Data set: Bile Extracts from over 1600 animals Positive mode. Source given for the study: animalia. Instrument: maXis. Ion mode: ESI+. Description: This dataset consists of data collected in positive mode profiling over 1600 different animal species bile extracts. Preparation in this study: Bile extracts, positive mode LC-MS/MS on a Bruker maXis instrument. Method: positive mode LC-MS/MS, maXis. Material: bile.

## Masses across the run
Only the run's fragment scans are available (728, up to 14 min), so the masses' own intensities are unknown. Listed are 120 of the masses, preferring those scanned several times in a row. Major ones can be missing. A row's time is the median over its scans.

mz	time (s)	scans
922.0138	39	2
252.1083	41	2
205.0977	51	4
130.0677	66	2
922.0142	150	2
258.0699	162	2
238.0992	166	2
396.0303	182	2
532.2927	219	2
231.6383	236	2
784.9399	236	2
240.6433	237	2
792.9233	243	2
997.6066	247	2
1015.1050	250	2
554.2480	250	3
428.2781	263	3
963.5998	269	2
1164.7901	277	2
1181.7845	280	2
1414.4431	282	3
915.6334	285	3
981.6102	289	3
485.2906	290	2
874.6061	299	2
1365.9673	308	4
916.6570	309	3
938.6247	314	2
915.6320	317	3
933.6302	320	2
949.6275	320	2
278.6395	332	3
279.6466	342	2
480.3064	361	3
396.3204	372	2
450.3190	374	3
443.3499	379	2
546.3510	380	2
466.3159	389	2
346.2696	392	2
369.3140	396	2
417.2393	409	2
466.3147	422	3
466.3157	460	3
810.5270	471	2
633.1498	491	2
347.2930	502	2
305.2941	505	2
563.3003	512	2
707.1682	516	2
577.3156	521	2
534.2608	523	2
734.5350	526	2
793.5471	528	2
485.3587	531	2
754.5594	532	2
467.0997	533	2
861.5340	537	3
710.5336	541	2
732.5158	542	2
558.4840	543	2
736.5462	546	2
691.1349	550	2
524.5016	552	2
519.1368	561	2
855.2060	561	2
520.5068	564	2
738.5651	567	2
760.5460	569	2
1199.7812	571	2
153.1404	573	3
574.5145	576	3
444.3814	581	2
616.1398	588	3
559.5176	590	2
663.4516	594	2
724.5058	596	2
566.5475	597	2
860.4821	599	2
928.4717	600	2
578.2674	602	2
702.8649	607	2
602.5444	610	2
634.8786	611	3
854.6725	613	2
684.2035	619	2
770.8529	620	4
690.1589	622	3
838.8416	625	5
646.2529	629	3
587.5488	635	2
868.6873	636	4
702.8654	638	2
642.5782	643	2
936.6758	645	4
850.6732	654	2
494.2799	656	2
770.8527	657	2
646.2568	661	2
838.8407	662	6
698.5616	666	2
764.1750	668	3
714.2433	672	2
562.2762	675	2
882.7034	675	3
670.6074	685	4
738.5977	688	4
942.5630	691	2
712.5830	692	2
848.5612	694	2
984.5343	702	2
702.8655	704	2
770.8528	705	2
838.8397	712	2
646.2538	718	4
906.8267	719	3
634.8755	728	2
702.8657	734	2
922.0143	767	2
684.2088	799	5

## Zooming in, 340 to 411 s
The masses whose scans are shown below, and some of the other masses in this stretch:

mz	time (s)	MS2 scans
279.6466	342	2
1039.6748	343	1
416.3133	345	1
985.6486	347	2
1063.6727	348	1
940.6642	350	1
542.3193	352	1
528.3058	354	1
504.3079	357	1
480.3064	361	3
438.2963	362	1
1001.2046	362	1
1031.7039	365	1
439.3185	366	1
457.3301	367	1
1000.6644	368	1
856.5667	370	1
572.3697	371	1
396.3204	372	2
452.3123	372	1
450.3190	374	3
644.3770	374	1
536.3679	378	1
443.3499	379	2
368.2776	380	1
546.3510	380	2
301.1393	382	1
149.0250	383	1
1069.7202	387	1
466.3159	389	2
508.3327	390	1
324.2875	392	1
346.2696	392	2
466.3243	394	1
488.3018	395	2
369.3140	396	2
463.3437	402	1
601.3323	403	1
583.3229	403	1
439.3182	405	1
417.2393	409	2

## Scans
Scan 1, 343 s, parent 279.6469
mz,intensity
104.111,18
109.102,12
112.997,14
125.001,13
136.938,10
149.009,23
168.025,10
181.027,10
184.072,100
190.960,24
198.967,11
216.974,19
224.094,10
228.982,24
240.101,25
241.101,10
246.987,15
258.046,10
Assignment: No confident formula. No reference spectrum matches.

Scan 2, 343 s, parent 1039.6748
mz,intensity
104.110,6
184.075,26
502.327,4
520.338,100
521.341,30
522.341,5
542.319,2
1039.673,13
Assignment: Best ion formula, uncertain: C52H101N2O14P2+. Some main peaks are unassigned, so the spectrum may be mixed.

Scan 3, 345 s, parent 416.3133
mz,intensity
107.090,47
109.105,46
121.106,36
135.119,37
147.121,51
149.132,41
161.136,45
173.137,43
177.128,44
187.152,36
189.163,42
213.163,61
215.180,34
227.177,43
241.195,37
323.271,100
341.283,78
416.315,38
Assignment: Neutral losses: C2H5NO2 to 341.283. Fragments: 341.283 C24H37O+, 323.271 C24H35+, 213.163 C16H21+, 177.128 C12H17O+. [M+H-H2O]+ of C26H43NO4; probably Glycolithocholic acid, CC(CCC(=O)NCC(=O)O)C1CCC2C3CCC4CC(O)CCC4(C)C3CCC12C or a near isomer. Class: Steroids and steroid derivatives.
Possible structures (probability):
Glycolithocholic acid, CC(CCC(=O)NCC(=O)O)C1CCC2C3CCC4CC(O)CCC4(C)C3CCC12C as [M+H-H2O]+: 30%
CC(CCC(=O)NCC(=O)O)C1CCC2C3CCC4CC=CCC4(C)C3CCC12C as [M+H]+ (in silico): 3%
other: 67%

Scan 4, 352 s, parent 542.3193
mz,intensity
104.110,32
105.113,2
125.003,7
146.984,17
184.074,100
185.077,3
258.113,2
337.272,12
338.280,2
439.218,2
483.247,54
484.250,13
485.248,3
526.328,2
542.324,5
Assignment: Neutral losses: C3H9N to 483.247. Assigned ions: 483.247 C23H41NaO7P+, 146.984 C4H4O4P+. Best ion formula, uncertain: C26H50NNaO7P+. Class: Glycerophospholipids.

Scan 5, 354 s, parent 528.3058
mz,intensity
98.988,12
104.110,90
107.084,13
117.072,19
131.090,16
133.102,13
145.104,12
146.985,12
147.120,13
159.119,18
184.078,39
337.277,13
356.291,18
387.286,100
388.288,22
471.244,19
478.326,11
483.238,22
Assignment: Neutral losses: C2H8NO4P to 387.286. Fragment formulas: 387.286 C25H39O3+, 146.985 C4H4O4P+, 133.102 C10H13+. Best ion formula, uncertain: C27H47NO7P+. Some main peaks are unassigned, so the spectrum may be mixed.

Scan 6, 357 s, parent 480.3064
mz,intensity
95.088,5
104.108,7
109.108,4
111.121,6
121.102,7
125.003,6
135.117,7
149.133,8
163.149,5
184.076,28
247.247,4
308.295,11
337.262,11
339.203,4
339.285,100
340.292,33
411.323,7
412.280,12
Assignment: Fragments: 412.280 C19H43NO6P+, 184.076 C12H10NO+. Ion formula C23H47NO7P+; adduct and structure open.

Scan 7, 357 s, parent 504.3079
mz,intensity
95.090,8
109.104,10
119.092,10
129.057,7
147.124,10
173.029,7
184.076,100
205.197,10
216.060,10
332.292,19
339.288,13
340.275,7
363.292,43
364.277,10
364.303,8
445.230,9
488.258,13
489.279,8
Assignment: Best ion formula, uncertain: C25H47NO7P+. Class: Glycerophospholipids.

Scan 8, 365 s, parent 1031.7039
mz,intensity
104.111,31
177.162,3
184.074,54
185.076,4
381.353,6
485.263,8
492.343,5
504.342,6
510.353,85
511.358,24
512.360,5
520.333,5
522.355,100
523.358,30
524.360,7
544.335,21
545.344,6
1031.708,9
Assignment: Best ion formula, uncertain: C49H106N2NaO14P2+. Another ion of the same compound would help confirm this. Some main peaks are unassigned, so the spectrum may be mixed.

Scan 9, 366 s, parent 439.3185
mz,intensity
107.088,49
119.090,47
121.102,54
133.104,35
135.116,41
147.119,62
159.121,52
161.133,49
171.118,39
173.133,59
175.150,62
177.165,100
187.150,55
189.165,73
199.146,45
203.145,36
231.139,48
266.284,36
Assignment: Ion formula C29H43O3+; adduct and structure open. Another ion of the same compound would help confirm this.

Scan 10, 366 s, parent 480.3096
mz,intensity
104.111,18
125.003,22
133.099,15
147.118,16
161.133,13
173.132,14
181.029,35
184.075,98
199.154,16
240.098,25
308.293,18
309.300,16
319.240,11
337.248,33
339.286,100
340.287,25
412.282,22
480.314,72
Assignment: Assigned product ions: 412.282 C19H43NO6P+, 339.286 C21H39O3+, 337.248 C17H38O4P+, 308.293 C20H38NO+, 240.098 C8H19NO5P+, 184.075 C12H10NO+. Best ion formula, uncertain: C23H47NO7P+. Class: Glycerophospholipids.

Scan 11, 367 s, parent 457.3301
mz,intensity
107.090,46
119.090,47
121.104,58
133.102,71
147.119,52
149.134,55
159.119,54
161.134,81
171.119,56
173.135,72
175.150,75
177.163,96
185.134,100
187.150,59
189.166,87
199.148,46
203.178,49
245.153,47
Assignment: Ion formula C29H45O4+; adduct and structure open. A better scan would help confirm this. Some main peaks are unassigned, so the spectrum may be mixed.

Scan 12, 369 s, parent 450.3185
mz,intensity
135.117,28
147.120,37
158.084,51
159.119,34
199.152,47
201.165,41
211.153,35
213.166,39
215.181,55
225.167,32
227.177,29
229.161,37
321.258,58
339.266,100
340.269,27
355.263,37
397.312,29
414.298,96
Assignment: Neutral losses: 2 H2O to 414.298. [M+H]+ of C26H43NO5, probably Glycoursodeoxycholic acid, CC(CCC(=O)NCC(=O)O)C1CCC2C3C(O)CC4CC(O)CCC4(C)C3CCC12C. Class: Steroids and steroid derivatives. A better scan would help confirm this.
Possible structures for C26H43NO5 [M+H]+ (probability):
Glycoursodeoxycholic acid, CC(CCC(=O)NCC(=O)O)C1CCC2C3C(O)CC4CC(O)CCC4(C)C3CCC12C: 78%
glycodeoxycholic acid, CC(CCC(=O)NCC(=O)O)C1CCC2C3CCC4CC(O)CCC4(C)C3CC(O)C12C: 3%
other: 19%

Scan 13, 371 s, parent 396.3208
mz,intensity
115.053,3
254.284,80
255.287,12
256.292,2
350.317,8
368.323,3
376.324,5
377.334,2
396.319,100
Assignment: Neutral losses: CH2O2 to 350.317. Tentative formulas, best first: C22H42N3O3+, score 0.61. The first would be C22H41N3O3 as [M+H]+. Assuming C22H42N3O3+: fragments: 350.317 C21H40N3O+, 254.284 C17H36N+. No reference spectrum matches.

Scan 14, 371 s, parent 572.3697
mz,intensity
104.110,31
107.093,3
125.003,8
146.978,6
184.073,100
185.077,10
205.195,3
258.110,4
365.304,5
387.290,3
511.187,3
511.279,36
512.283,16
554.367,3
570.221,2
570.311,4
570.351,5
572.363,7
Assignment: Assigned ions: 365.304 C23H41O3+, 184.073 C5H15NO4P+. Probably LPC 22:4, C30H54NO7P, as [M+H]+.

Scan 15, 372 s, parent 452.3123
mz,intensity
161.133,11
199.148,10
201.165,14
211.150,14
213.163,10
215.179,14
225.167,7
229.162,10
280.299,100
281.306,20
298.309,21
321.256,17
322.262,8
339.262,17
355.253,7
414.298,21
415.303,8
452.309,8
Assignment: Probably LPE O-17:1, C22H46NO6P, as [M+H]+. A better scan would help confirm this.

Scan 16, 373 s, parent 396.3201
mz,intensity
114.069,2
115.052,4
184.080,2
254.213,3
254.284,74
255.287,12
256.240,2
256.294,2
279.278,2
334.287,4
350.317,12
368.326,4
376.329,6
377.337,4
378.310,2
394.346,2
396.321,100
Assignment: Neutral losses: CH2O2 to 350.317. Tentative formulas, best first: C22H42N3O3+, score 0.81. The first would be C22H41N3O3 as [M+H]+. Assuming C22H42N3O3+: fragments: 368.326 C21H42N3O2+, 350.317 C21H40N3O+, 334.287 C20H36N3O+, 254.284 C17H36N+. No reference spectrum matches.

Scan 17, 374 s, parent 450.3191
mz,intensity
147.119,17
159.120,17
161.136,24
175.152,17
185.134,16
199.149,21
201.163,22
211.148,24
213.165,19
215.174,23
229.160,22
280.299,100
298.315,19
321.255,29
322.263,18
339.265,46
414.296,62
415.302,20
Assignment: Assigned ions: 339.265 C24H35O+, 321.255 C24H33+, 280.299 C19H38N+, 211.148 C16H19+. [M+H]+ of C26H43NO5; probably glycodeoxycholic acid, CC(CCC(=O)NCC(=O)O)C1CCC2C3CCC4CC(O)CCC4(C)C3CC(O)C12C or a near isomer.

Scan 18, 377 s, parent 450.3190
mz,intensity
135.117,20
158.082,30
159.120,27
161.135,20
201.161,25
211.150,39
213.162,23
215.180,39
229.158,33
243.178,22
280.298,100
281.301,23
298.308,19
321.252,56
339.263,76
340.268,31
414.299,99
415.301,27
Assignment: Neutral losses: 2 H2O to 414.299. Fragments: 414.299 C26H40NO3+, 280.298 C19H38N+, 229.158 C16H21O+, 215.180 C16H23+, 213.162 C16H21+, 158.082 C7H12NO3+. [M+H]+ of C26H43NO5; probably glycodeoxycholic acid, CC(CCC(=O)NCC(=O)O)C1CCC2C3CCC4CC(O)CCC4(C)C3CC(O)C12C or a near isomer.

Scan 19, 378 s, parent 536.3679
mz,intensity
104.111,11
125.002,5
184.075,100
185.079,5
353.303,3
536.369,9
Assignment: A weak lead: LPC 19:1, C27H54NO7P, [M+H]+.

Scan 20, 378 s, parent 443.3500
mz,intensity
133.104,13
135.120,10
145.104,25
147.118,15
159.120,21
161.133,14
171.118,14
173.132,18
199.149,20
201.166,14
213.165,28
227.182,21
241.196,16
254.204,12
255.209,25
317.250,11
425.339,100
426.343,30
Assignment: Neutral losses: H2O to 425.339. Assigned ions: 425.339 C29H45O2+, 213.165 C16H21+. C29H47O3+; most likely C29H50O5 as [M+H-2H2O]+. No structure assigned. Class: Steroids and steroid derivatives.

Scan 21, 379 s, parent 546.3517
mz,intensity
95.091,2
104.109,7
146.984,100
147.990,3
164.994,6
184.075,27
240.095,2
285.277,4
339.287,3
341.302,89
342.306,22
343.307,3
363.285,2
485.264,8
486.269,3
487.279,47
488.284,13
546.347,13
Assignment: Neutral losses: C3H9N to 487.279. Fragment formulas: 487.279 C23H45NaO7P+, 341.302 C21H41O3+, 285.277 C18H37O2+, 146.984 C4H4O4P+. Probably LPC 18:0, C26H54NO7P, as [M+Na]+.

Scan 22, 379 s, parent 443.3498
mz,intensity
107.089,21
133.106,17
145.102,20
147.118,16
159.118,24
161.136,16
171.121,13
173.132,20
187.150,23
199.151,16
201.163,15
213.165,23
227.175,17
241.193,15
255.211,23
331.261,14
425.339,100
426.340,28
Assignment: Neutral losses: H2O to 425.339. Best ion formula, uncertain: C29H47O3+. A better scan would help confirm this.
Possible structures for C29H46O3 [M+H]+ (probability):
4beta-methylzymosterol-4alpha-carboxylate, CC(C)=CCCC(C)C1CCC2C3=C(CCC21C)C1(C)CCC(O)C(C)(C(=O)O)C1CC3: 11%
other: 89%

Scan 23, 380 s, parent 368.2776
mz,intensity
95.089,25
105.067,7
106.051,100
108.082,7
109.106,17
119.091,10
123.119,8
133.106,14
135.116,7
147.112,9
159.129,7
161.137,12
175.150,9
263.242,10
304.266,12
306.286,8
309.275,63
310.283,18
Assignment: Fragment formulas: 135.116 C10H15+, 108.082 C7H10N+, 106.051 C3H8NO3+. Ion formula C21H38NO4+; adduct and structure open. Some main peaks are unassigned, so the spectrum may be mixed.

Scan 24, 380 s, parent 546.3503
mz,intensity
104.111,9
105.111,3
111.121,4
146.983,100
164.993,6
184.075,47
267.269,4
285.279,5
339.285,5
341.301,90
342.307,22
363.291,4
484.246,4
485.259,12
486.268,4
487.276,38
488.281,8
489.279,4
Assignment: Neutral losses: C3H9N to 487.276. Fragments: 487.276 C23H45NaO7P+, 164.993 C2H7NaO5P+. Probably LPC 18:0, C26H54NO7P, as [M+Na]+.

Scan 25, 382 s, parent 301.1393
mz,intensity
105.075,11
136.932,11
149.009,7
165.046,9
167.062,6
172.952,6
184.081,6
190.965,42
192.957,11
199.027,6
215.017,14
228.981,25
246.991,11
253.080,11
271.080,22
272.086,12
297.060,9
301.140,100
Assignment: Best ion formula, uncertain: C16H22NaO4+. A better scan would help confirm this. Some main peaks are unassigned, so the spectrum may be mixed.

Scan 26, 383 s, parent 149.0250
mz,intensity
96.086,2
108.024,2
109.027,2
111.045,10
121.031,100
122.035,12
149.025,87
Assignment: Neutral losses: CO to 121.031. Tentative formulas, best first: C5H9O3S+, score 0.26. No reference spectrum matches.

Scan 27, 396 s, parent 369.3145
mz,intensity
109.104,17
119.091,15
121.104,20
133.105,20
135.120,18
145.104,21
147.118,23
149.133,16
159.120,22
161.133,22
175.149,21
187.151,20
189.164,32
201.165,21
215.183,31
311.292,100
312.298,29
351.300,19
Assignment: Peaks explained: 189.164 C14H21+, 147.118 C11H15+. Best ion formula, uncertain: C26H41O+. Some main peaks are unassigned, so the spectrum may be mixed.

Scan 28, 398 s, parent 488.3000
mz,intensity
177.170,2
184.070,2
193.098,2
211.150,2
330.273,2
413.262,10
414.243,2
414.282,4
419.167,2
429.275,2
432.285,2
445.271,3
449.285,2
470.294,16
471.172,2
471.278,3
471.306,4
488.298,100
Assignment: Neutral losses: H2O to 470.294. Best ion formula, uncertain: C26H43NNaO6+. A better scan would help confirm this.

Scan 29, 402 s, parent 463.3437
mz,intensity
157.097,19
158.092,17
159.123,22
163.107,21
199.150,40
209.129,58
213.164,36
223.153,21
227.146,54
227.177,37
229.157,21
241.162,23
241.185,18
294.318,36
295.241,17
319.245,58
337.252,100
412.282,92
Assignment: By mass alone: 159.123 C6H15N4O+. No confident formula. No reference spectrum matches.

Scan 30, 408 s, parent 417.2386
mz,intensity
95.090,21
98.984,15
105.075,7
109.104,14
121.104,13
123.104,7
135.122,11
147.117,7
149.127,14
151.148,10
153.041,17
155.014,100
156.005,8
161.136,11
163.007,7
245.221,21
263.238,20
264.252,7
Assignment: Fragment formulas: 263.238 C18H31O+, 98.984 H4O4P+. Best ion formula, uncertain: C21H38O6P+.

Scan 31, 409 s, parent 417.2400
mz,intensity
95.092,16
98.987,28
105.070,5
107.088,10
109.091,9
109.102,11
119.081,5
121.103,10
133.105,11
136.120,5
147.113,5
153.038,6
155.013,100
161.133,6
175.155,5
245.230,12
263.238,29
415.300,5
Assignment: By mass alone: 161.133 C12H17+, 109.102 C8H13+. No confident formula. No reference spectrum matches.

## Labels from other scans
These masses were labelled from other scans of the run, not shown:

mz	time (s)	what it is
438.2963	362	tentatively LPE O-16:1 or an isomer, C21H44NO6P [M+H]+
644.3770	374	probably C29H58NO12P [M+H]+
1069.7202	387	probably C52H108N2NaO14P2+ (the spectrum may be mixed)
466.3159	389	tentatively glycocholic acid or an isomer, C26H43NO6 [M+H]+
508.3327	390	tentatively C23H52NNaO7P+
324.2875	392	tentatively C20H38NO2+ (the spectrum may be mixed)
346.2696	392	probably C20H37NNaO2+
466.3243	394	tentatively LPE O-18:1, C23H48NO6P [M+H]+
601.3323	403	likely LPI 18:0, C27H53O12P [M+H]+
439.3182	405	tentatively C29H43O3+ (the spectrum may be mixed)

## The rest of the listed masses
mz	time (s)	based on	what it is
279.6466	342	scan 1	unknown
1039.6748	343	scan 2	tentatively C52H101N2O14P2+ (the spectrum may be mixed)
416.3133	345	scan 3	likely Glycolithocholic acid or an isomer, C26H43NO4 [M+H-H2O]+
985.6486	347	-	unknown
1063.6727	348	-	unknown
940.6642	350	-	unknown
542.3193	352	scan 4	tentatively C26H50NNaO7P+
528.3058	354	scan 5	tentatively C27H47NO7P+ (the spectrum may be mixed)
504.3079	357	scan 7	tentatively C25H47NO7P+
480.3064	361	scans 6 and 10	probably C23H47NO7P+
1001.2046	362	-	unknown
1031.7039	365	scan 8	tentatively C49H106N2NaO14P2+ (the spectrum may be mixed)
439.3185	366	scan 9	probably C29H43O3+
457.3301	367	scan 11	probably C29H45O4+ (the spectrum may be mixed)
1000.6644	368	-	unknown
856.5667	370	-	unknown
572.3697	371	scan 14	likely LPC 22:4, C30H54NO7P [M+H]+
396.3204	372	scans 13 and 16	unknown
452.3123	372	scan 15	likely LPE O-17:1, C22H46NO6P [M+H]+
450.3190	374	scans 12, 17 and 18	likely Glycoursodeoxycholic acid, C26H43NO5 [M+H]+
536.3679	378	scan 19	tentatively LPC 19:1, C27H54NO7P [M+H]+
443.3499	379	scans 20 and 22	probably C29H50O5 [M+H-2H2O]+
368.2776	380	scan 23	probably C21H38NO4+ (the spectrum may be mixed)
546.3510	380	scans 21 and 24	likely LPC 18:0, C26H54NO7P [M+Na]+
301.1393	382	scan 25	tentatively C16H22NaO4+ (the spectrum may be mixed)
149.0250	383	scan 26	unknown
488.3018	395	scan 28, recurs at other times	tentatively C26H43NNaO6+ (perhaps background, or a peak's tail)
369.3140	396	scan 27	tentatively C26H41O+ (the spectrum may be mixed)
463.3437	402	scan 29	unknown
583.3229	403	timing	probably [M+H-H2O]+ of the molecule that gives 601.3323 (likely LPI 18:0)
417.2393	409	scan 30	tentatively C21H38O6P+

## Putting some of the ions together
- At 403 s, 2 masses probably come from one molecule, likely LPI 18:0 (C27H53O12P): 601.3323 [M+H]+ and 583.3229 [M+H-H2O]+.